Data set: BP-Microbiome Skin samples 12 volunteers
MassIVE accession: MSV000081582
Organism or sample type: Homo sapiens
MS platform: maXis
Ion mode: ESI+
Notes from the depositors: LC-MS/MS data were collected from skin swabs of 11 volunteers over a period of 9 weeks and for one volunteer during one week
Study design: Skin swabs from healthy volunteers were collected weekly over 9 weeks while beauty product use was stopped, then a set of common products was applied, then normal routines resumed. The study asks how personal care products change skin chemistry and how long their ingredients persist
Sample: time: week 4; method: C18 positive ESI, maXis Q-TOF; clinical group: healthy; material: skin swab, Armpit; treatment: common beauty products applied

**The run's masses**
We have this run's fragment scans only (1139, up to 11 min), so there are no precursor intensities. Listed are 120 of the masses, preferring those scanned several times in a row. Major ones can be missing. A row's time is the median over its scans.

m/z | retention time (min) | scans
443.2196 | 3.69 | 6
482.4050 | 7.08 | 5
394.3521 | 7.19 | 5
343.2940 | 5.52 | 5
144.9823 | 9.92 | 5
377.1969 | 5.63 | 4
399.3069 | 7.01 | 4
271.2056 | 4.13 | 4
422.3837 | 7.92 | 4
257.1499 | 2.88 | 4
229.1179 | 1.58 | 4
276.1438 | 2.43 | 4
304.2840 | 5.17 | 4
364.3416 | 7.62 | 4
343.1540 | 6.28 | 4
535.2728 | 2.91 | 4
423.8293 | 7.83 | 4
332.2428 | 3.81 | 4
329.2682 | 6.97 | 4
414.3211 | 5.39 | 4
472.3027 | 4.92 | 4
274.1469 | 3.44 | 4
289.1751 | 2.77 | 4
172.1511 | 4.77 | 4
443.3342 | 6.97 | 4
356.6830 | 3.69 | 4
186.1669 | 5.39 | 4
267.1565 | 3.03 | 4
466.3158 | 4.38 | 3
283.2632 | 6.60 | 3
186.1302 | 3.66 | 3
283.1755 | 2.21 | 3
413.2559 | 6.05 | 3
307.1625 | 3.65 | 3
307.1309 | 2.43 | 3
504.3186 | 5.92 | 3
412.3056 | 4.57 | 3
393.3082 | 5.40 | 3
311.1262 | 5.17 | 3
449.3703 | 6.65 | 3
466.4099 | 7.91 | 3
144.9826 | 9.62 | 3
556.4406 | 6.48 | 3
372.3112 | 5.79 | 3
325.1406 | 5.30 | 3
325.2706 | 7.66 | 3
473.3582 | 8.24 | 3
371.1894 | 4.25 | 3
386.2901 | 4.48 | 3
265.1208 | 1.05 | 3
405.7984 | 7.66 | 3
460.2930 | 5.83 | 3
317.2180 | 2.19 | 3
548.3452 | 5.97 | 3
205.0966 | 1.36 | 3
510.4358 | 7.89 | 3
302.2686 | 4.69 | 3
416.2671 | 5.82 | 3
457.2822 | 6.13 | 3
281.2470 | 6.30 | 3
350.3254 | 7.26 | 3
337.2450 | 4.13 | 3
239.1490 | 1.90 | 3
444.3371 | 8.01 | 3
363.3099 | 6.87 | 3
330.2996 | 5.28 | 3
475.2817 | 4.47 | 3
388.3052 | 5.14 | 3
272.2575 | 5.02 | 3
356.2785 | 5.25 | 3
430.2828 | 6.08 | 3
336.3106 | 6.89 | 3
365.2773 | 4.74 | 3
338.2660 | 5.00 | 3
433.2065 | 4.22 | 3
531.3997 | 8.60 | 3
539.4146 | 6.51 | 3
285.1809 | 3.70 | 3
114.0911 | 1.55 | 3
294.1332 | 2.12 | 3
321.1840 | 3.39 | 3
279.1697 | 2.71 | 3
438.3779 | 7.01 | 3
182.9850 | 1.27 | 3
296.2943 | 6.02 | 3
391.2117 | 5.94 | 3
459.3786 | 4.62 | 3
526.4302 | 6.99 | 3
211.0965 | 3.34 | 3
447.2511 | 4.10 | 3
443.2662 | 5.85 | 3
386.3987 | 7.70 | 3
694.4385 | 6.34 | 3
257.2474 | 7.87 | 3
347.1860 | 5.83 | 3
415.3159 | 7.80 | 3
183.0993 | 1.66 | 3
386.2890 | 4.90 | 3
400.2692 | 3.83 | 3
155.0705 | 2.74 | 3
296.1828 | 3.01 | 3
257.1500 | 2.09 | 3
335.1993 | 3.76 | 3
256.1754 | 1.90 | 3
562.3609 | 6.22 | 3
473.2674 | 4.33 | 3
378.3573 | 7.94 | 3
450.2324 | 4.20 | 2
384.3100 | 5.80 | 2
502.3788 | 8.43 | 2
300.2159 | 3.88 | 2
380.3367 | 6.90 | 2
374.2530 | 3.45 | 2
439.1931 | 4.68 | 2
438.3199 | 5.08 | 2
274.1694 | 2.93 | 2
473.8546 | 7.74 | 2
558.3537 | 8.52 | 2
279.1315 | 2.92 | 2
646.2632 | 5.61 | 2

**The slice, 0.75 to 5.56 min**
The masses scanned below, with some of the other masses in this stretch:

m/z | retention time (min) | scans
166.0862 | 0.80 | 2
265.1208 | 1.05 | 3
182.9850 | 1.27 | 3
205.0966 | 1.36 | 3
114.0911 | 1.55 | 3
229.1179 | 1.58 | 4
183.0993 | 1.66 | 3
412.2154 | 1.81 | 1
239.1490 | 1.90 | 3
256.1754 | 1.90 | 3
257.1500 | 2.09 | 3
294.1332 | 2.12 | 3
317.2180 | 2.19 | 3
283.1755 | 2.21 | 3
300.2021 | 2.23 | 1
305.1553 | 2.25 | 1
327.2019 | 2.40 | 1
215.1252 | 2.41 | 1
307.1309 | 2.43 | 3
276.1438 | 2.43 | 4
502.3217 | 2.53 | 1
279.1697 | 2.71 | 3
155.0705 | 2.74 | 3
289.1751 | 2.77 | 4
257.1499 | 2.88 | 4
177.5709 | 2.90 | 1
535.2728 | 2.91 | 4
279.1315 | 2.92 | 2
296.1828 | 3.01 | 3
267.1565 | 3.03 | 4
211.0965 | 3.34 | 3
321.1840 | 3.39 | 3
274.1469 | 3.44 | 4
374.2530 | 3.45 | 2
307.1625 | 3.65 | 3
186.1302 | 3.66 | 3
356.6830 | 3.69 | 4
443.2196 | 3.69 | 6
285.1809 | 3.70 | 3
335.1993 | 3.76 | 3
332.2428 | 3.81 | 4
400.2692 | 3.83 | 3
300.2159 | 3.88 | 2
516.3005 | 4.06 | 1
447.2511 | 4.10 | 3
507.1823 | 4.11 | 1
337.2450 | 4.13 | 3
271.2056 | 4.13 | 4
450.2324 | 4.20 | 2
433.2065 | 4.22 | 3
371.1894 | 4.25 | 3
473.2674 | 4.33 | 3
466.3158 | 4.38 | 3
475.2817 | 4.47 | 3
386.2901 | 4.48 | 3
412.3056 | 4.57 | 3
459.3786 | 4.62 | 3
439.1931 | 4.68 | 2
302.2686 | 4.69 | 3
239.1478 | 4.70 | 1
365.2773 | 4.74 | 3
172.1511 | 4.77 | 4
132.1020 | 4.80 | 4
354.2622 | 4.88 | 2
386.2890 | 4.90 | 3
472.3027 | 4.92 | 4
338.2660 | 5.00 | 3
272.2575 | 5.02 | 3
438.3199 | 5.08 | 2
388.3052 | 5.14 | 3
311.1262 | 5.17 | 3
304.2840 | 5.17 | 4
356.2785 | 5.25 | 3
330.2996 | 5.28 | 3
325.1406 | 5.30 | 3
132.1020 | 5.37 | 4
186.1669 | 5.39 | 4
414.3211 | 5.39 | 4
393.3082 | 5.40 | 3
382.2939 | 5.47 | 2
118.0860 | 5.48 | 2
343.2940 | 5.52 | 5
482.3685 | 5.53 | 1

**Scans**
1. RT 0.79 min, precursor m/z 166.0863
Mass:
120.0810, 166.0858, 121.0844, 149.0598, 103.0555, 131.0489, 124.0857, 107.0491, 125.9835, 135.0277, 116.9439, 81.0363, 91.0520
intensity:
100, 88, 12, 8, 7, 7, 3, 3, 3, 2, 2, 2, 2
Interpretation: Best structure, with high confidence: Phenylalanine, NC(Cc1ccccc1)C(=O)O (C9H11NO2, [M+H]+). (p = 0.91).
Structure candidates for C9H11NO2 [M+H]+, most likely first: Phenylalanine, NC(Cc1ccccc1)C(=O)O, p=0.91; not listed, p=0.09
Peak assignments: 166.0858 C9H12NO2+ (precursor); 149.0598 C9H9O2+; 131.0489 C9H7O+; 120.0810 C8H10N+ phenylalanine immonium; 103.0555 C8H7+

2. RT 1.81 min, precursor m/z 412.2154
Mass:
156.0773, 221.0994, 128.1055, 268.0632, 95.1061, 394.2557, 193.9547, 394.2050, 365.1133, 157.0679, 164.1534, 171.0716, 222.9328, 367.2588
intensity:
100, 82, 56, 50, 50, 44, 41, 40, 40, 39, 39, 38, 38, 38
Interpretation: Precursor loses H2O to 394.2050.

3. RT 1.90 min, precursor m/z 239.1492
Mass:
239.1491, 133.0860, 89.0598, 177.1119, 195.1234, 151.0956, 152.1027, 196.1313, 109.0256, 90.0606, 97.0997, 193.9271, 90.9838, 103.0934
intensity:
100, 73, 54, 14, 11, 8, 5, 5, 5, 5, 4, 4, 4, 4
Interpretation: [M+H]+ of C10H22O6, probably pentaethylene glycol, OCCOCCOCCOCCOCCO. (p = 0.90).
Structure candidates for C10H22O6 [M+H]+, most likely first: pentaethylene glycol, OCCOCCOCCOCCOCCO, p=0.90; not listed, p=0.10
Peak assignments: 239.1491 C10H23O6+ (precursor); 195.1234 C8H19O5+; 177.1119 C8H17O4+; 151.0956 C6H15O4+; 133.0860 C6H13O3+; 97.0997 C7H13+; 89.0598 C4H9O2+

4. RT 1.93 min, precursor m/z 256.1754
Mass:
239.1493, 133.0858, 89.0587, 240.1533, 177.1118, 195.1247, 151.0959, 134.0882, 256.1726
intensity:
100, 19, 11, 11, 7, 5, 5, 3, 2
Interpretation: Appears at about the same time as scan 3, and the two masses fit one molecule, C10H22O6, as [M+H]+ there and [M+NH4]+ here. Best structure, with high confidence: pentaethylene glycol, OCCOCCOCCOCCOCCO (C10H22O6, [M+NH4]+). (p = 0.90).
Structure candidates for C10H22O6 [M+NH4]+, most likely first: pentaethylene glycol, OCCOCCOCCOCCOCCO, p=0.90; not listed, p=0.10
Peak assignments: 256.1726 C10H26NO6+ (precursor); 239.1493 C10H23O6+; 177.1118 C8H17O4+; 151.0959 C6H15O4+; 133.0858 C6H13O3+; 89.0587 C4H9O2+

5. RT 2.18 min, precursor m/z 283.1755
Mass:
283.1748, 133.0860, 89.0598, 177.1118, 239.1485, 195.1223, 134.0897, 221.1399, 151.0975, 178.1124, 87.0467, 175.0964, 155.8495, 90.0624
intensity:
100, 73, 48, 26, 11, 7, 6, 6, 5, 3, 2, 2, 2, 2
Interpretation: Formula C12H26O7, ion [M+H]+. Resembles Hexaethylene glycol (OCCOCCOCCOCCOCCOCCO) but not peak for peak; possibly an isomer.
Peak assignments: 283.1748 C12H27O7+ (precursor); 239.1485 C10H23O6+; 195.1223 C8H19O5+; 177.1118 C8H17O4+; 151.0975 C6H15O4+; 133.0860 C6H13O3+; 89.0598 C4H9O2+

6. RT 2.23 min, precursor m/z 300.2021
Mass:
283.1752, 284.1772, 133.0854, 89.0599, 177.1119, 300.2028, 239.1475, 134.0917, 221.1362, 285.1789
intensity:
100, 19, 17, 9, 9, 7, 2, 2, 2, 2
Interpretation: Comes out with scan 5, and the two masses fit one molecule, C12H26O7, as [M+H]+ there and [M+NH4]+ here. Best structure, with high confidence: Hexaethylene glycol, OCCOCCOCCOCCOCCOCCO (C12H26O7, [M+NH4]+). (p = 0.95). Class: Organooxygen compounds.
Structure candidates for C12H26O7 [M+NH4]+, most likely first: Hexaethylene glycol, OCCOCCOCCOCCOCCOCCO, p=0.95; not listed, p=0.05
Peak assignments: 300.2028 C12H30NO7+ (precursor); 283.1752 C12H27O7+; 133.0854 C6H13O3+; 89.0599 C4H9O2+

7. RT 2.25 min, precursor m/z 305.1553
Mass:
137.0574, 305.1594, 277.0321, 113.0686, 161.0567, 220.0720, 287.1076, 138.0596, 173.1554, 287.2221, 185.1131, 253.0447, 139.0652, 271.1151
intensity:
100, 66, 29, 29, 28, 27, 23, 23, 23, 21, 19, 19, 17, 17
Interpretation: Appears at about the same time as scan 6, and together they fit one molecule, C12H26O7, as [M+NH4]+ there and [M+Na]+ here. So this ion is probably C12H26NaO7+.

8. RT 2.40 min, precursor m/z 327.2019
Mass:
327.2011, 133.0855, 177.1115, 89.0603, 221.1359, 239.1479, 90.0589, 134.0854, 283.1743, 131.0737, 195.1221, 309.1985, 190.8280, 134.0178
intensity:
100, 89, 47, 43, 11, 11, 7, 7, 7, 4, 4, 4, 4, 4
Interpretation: Best structure, with high confidence: heptaethylene glycol, OCCOCCOCCOCCOCCOCCOCCO (C14H30O8, [M+H]+). (p = 0.93).
Structure candidates for C14H30O8 [M+H]+, most likely first: heptaethylene glycol, OCCOCCOCCOCCOCCOCCOCCO, p=0.93; not listed, p=0.07
Peak assignments: 327.2011 C14H31O8+ (precursor); 283.1743 C12H27O7+; 239.1479 C10H23O6+; 195.1221 C8H19O5+; 177.1115 C8H17O4+; 133.0855 C6H13O3+; 89.0603 C4H9O2+

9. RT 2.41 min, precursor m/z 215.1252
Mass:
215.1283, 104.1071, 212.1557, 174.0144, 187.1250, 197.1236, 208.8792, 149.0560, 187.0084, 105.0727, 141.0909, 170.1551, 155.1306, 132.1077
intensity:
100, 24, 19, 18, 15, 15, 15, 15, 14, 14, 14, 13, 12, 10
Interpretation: Small ions: 104.1071 C5H14NO+. Commonly read as 104.1071 (choline), though other structures fit.

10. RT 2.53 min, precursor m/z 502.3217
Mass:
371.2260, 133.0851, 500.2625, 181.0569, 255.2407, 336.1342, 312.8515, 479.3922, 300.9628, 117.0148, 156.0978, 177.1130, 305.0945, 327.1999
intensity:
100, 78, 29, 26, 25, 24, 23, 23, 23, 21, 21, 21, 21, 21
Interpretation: Not annotated.

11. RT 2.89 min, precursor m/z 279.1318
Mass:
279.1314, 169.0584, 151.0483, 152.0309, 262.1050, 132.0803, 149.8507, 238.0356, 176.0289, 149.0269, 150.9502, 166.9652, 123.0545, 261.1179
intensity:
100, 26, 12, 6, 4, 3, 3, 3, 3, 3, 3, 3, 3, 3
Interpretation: C12H20N2NaO4+; most likely C12H20N2O4 as [M+Na]+. No structure assigned. Another ion of the same compound would help confirm this. (p = 0.92).
Peak assignments: 279.1314 C12H20N2NaO4+ (precursor); 262.1050 C12H17NNaO4+; 169.0584 C5H10N2NaO3+; 152.0309 C5H7NNaO3+; 151.0483 C5H8N2NaO2+; 132.0803 C9H10N+; 123.0545 C6H7N2O+

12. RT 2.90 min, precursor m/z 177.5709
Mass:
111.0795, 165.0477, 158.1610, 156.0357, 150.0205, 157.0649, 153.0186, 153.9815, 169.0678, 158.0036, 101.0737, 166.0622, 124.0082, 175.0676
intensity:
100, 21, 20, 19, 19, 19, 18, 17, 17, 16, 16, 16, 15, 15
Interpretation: No annotation.

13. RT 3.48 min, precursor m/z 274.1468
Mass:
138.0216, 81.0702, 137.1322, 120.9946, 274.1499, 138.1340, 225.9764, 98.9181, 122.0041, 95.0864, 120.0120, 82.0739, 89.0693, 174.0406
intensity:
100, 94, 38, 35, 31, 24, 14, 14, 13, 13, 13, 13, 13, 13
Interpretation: C13H24NO3S+; most likely C13H23NO3S as [M+H]+. No structure assigned. (p = 0.92).
Structure candidates for C13H23NO3S [M+H]+, most likely first: CC1(C)C2CCC1(C)C(NC(=O)CS(C)(=O)=O)C2 (in silico), p=0.14; not listed, p=0.86
Peak assignments: 274.1499 C13H24NO3S+ (precursor); 138.0216 C3H8NO3S+; 137.1322 C10H17+; 120.9946 C3H5O3S+; 120.0120 C3H6NO2S+; 95.0864 C7H11+; 81.0702 C6H9+

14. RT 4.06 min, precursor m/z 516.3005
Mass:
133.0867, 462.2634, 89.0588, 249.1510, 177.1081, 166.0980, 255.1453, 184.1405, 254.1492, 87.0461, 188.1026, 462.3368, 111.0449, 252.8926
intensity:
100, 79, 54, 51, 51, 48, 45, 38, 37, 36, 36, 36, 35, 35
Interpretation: Tentatively Taurocholic acid, CC(CCC(=O)NCCS(=O)(=O)O)C1CCC2C3C(O)CC4CC(O)CCC4(C)C3CC(O)C12C or a related isomer (C26H45NO7S, [M+H]+). (p = 0.52).
Structure candidates for C26H45NO7S [M+H]+, most likely first: Taurocholic acid, CC(CCC(=O)NCCS(=O)(=O)O)C1CCC2C3C(O)CC4CC(O)CCC4(C)C3CC(O)C12C, p=0.14; not listed, p=0.86
Peak assignments: 255.1453 C10H23O7+; 249.1510 C12H25O3S+; 111.0449 C6H7O2+

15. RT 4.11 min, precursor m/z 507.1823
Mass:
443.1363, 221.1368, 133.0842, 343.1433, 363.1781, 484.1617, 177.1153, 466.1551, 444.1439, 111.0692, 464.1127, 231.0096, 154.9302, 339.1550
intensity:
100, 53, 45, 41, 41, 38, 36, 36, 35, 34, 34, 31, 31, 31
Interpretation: No confident match or formula.

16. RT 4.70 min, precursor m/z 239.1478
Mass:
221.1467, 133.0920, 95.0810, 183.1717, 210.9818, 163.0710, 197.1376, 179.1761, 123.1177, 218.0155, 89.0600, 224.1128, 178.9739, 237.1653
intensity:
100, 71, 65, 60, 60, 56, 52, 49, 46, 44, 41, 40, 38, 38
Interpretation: Precursor loses C2H2O to 197.1376. Small ions: 123.1177 C9H15+, 89.0600 C4H9O2+. Commonly read as 89.0600 (polyethylene glycol unit), though other structures fit.

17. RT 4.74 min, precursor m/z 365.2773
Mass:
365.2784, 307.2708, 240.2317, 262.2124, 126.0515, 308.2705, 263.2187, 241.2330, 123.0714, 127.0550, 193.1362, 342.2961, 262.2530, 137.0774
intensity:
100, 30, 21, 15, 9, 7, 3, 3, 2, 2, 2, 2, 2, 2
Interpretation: Lauramidopropyl betaine, CCCCCCCCCCCC(=O)NCCC[N+](C)(C)CC(=O)[O-] or a close isomer (C19H38N2O3, [M+Na]+). (p = 0.92). Class: Carboxylic acids and derivatives.
Peak assignments: 365.2784 C19H38N2NaO3+ (precursor); 307.2708 C17H36N2NaO+; 262.2530 C18H32N+; 262.2124 C15H29NNaO+; 240.2317 C15H30NO+; 126.0515 C4H9NNaO2+

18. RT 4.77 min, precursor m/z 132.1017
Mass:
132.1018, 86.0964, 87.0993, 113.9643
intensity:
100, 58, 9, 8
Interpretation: C6H14NO2+; most likely C6H13NO2 as [M+H]+. No structure assigned. (p = 1.00). Class: Carboxylic acids and derivatives.
Structure candidates for C6H13NO2 [M+H]+, most likely first: Leucine, CC(C)CC(N)C(=O)O, p=0.31; Isoleucine, CCC(C)C(N)C(=O)O, p=0.07; not listed, p=0.62
Peak assignments: 132.1018 C6H14NO2+ (precursor); 86.0964 C5H12N+

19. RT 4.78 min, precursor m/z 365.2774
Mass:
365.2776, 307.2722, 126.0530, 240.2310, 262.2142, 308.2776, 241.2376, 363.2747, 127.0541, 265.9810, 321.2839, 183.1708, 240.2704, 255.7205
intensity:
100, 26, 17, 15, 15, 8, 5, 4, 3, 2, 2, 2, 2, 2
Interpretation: Lauramidopropyl betaine, CCCCCCCCCCCC(=O)NCCC[N+](C)(C)CC(=O)[O-] or a close isomer (C19H38N2O3, [M+Na]+). (p = 0.92).
Peak assignments: 365.2776 C19H38N2NaO3+ (precursor); 240.2704 C16H34N+; 240.2310 C15H30NO+; 126.0530 C4H9NNaO2+

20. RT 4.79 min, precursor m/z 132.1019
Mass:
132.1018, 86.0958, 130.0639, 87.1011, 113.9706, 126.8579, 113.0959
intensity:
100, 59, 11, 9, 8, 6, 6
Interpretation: C6H14NO2+; most likely C6H13NO2 as [M+H]+. No structure assigned. (p = 0.98).
Structure candidates for C6H13NO2 [M+H]+, most likely first: Leucine, CC(C)CC(N)C(=O)O, p=0.26; Isoleucine, CCC(C)C(N)C(=O)O, p=0.03; not listed, p=0.71
Peak assignments: 132.1018 C6H14NO2+ (precursor); 86.0958 C5H12N+

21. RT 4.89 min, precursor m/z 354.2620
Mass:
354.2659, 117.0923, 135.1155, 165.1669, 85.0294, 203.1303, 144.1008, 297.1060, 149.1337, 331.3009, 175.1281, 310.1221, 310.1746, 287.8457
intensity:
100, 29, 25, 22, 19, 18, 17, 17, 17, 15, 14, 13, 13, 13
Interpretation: CAR 13:2, C20H35NO4, [M+H]+; acylcarnitine by its class-specific fragments. Double-bond position and branching are not determined.
Peak assignments: 354.2659 C20H36NO4+ (precursor); 149.1337 C11H17+; 144.1008 C7H14NO2+; 135.1155 C10H15+; 117.0923 C6H13O2+; 85.0294 C4H5O2+

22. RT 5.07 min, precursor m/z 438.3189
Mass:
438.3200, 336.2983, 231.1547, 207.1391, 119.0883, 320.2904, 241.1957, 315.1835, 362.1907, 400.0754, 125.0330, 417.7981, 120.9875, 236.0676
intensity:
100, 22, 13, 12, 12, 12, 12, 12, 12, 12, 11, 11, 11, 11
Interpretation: Level 3: CAR 18:3;O | C25H43NO5 | [M+H]+.
Peak assignments: 438.3200 C25H44NO5+ (precursor); 207.1391 C13H19O2+

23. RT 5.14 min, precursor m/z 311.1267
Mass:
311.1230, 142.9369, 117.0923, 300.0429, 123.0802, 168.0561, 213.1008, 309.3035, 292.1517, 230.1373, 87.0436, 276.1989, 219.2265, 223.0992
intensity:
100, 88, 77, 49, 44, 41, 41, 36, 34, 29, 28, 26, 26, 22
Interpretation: Small ions: 117.0923 C6H13O2+, 87.0436 C4H7O2+.

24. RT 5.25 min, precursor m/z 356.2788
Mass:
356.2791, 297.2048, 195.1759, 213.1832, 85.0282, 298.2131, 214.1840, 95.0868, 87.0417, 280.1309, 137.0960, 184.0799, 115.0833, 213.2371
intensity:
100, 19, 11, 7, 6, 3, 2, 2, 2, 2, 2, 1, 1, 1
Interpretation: The ion is C20H38NO4+. (p = 0.99).
Peak assignments: 356.2791 C20H38NO4+ (precursor); 297.2048 C17H29O4+; 213.1832 C13H25O2+; 195.1759 C13H23O+; 137.0960 C9H13O+; 95.0868 C7H11+; 85.0282 C4H5O2+

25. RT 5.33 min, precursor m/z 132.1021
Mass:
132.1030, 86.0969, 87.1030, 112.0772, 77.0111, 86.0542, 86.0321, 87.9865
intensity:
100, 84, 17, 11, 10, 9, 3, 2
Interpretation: C6H14NO2+; most likely C6H13NO2 as [M+H]+. No structure assigned. (p = 0.99). Class: Carboxylic acids and derivatives.
Structure candidates for C6H13NO2 [M+H]+, most likely first: Leucine, CC(C)CC(N)C(=O)O, p=0.26; Isoleucine, CCC(C)C(N)C(=O)O, p=0.04; not listed, p=0.70
Peak assignments: 132.1030 C6H14NO2+ (precursor); 86.0969 C5H12N+

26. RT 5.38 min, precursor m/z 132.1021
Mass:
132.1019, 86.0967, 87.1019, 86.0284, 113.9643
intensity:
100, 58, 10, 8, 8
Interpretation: C6H14NO2+; most likely C6H13NO2 as [M+H]+. No structure assigned. (p = 0.99).
Structure candidates for C6H13NO2 [M+H]+, most likely first: Leucine, CC(C)CC(N)C(=O)O, p=0.31; Isoleucine, CCC(C)C(N)C(=O)O, p=0.07; not listed, p=0.62
Peak assignments: 132.1019 C6H14NO2+ (precursor); 86.0967 C5H12N+

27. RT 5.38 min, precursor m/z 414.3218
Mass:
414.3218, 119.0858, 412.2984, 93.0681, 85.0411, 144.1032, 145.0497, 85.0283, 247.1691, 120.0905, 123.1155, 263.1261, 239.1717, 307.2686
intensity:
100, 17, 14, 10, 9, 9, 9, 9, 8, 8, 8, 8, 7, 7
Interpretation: [M+H]+ of CAR 16:1;O, C23H43NO5 (rule-based lipid annotation).
Peak assignments: 414.3218 C23H44NO5+ (precursor); 145.0497 C6H9O4+; 144.1032 C7H14NO2+; 123.1155 C9H15+; 119.0858 C9H11+; 85.0283 C4H5O2+

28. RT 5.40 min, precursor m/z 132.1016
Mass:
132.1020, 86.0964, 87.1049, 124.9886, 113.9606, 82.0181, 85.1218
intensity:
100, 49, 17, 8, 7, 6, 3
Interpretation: C6H14NO2+; most likely C6H13NO2 as [M+H]+. No structure assigned. (p = 0.97).
Structure candidates for C6H13NO2 [M+H]+, most likely first: Isoleucine, CCC(C)C(N)C(=O)O, p=0.14; Leucine, CC(C)CC(N)C(=O)O, p=0.05; not listed, p=0.81
Peak assignments: 132.1020 C6H14NO2+ (precursor); 86.0964 C5H12N+

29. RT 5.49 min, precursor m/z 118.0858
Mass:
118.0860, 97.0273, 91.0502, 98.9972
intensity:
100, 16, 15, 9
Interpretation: The ion is C5H12NO2+. This scan alone may not settle the call.

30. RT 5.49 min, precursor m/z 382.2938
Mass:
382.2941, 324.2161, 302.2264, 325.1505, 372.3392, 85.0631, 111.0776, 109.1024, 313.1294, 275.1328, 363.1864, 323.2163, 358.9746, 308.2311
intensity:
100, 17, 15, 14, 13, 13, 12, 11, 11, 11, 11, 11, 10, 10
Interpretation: Best ion formula, uncertain: C22H40NO4+. This scan alone may not settle the call.

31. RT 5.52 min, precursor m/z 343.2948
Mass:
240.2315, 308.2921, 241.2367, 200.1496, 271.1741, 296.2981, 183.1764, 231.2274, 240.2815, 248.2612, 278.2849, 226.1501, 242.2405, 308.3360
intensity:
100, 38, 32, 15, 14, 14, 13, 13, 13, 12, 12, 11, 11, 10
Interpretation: Best ion formula, uncertain: C19H39N2O3+. Much of the strong signal is not assigned to this ion.

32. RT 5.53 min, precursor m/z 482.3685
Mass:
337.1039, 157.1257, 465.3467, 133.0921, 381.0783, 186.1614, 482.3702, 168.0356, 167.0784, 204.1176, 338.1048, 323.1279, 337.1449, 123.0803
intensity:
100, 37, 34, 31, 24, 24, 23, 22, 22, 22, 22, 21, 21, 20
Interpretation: The ion is C24H52NO8+. This scan alone may not settle the call. Much of the strong signal is not assigned to this ion.

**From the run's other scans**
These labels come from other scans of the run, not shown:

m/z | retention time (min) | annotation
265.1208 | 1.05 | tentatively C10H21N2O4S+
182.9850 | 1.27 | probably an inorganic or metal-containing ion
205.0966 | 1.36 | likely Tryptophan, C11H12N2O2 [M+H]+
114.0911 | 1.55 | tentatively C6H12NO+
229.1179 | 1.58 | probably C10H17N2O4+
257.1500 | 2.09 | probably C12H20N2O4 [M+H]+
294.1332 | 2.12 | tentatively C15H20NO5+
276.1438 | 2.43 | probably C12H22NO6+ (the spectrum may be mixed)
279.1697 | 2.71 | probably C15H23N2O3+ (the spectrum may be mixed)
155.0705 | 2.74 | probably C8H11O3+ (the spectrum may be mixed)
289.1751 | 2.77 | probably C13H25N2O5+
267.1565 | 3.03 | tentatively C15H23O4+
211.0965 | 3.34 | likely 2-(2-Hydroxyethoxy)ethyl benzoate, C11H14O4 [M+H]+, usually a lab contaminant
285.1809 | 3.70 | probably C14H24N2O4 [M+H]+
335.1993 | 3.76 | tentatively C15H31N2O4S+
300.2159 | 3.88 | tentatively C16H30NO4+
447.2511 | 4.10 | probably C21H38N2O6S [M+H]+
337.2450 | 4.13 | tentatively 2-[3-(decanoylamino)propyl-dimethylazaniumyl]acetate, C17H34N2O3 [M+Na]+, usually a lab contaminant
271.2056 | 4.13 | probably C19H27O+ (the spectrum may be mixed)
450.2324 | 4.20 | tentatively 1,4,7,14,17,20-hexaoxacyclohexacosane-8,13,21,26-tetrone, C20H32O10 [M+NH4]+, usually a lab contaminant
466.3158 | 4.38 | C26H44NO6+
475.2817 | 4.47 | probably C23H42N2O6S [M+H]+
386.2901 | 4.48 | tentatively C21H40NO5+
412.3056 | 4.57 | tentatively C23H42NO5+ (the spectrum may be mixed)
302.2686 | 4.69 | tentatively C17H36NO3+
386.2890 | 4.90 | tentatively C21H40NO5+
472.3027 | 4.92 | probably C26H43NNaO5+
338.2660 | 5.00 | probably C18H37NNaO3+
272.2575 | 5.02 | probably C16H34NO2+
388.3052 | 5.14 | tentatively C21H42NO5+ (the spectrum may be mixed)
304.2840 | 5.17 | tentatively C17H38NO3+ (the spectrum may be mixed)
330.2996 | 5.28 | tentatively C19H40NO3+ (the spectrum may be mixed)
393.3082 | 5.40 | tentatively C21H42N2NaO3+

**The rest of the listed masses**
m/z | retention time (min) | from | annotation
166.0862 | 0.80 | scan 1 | Phenylalanine, C9H11NO2 [M+H]+
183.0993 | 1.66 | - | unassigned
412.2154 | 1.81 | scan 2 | unassigned
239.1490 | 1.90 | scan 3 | likely pentaethylene glycol, C10H22O6 [M+H]+, usually a lab contaminant
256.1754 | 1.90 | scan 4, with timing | probably [M+NH4]+ of the molecule that gives 239.1490 (likely pentaethylene glycol), usually a lab contaminant
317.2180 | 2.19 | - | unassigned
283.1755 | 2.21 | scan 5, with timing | probably [M+H]+ of the molecule that gives 300.2021 (Hexaethylene glycol), usually a lab contaminant
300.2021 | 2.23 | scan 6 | Hexaethylene glycol, C12H26O7 [M+NH4]+, usually a lab contaminant
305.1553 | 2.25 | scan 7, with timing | probably [M+Na]+ of the molecule that gives 300.2021 (Hexaethylene glycol), usually a lab contaminant
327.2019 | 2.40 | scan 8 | heptaethylene glycol, C14H30O8 [M+H]+, usually a lab contaminant
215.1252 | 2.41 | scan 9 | unassigned
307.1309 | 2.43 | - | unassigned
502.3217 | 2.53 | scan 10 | unassigned
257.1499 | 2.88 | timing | probably [M+H]+ of the molecule that gives 279.1315 (C12H20N2O4)
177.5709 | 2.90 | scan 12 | unassigned
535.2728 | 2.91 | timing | probably [2M+Na]+ of the molecule that gives 279.1315 (C12H20N2O4)
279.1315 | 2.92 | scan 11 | probably C12H20N2O4 [M+Na]+
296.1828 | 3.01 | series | likely a PEG-type polymer or detergent, in a series 44.026 Da apart in neutral mass
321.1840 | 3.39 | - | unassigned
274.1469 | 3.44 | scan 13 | probably C13H23NO3S [M+H]+
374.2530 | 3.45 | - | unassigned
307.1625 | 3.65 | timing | probably [M+Na]+ of the molecule that gives 285.1809 (C14H24N2O4)
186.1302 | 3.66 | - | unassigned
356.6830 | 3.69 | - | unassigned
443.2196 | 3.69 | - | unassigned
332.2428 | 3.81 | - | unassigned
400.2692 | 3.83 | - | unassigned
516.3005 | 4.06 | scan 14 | tentatively Taurocholic acid or an isomer, C26H45NO7S [M+H]+
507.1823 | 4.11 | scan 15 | unassigned
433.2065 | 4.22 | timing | probably [M+H]+ of the molecule that gives 450.2324 (C20H32O10), usually a lab contaminant
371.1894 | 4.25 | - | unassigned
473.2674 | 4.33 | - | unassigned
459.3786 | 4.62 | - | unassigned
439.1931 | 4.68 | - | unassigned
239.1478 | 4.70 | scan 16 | unassigned
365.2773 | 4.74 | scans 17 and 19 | Lauramidopropyl betaine or an isomer, C19H38N2O3 [M+Na]+, usually a lab contaminant
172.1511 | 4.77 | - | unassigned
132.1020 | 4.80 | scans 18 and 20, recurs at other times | probably C6H13NO2 [M+H]+ (perhaps background, or a peak's tail)
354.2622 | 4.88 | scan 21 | CAR 13:2, C20H35NO4 [M+H]+
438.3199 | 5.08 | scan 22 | CAR 18:3;O, C25H43NO5 [M+H]+
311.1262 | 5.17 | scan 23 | unassigned
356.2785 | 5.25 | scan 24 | C20H38NO4+
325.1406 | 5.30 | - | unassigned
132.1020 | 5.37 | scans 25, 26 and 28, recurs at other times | probably C6H13NO2 [M+H]+ (perhaps background, or a peak's tail)
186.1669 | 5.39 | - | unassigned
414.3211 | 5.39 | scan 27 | CAR 16:1;O, C23H43NO5 [M+H]+
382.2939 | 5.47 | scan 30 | tentatively C22H40NO4+
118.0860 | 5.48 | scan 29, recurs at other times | probably C5H12NO2+ (perhaps background, or a peak's tail)
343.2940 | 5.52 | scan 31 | tentatively C19H39N2O3+ (the spectrum may be mixed)
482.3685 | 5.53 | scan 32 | probably C24H52NO8+ (the spectrum may be mixed)

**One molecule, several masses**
- At 1.90 min, 2 masses probably come from one molecule, likely pentaethylene glycol (C10H22O6), usually a lab contaminant: 239.1490 [M+H]+ and 256.1754 [M+NH4]+.
- At 2.23 min, 3 masses probably come from one molecule, Hexaethylene glycol (C12H26O7), usually a lab contaminant: 300.2021 [M+NH4]+, 283.1755 [M+H]+ and 305.1553 [M+Na]+.
- At 2.92 min, 3 masses probably come from one molecule, C12H20N2O4: 279.1315 [M+Na]+, 257.1499 [M+H]+ and 535.2728 [2M+Na]+.
- At 3.70 min, 2 masses probably come from one molecule, C14H24N2O4: 285.1809 [M+H]+ and 307.1625 [M+Na]+.
- At 4.20 min, 2 masses probably come from one molecule, tentatively 1,4,7,14,17,20-hexaoxacyclohexacosane-8,13,21,26-tetrone (C20H32O10), usually a lab contaminant: 450.2324 [M+NH4]+ and 433.2065 [M+H]+.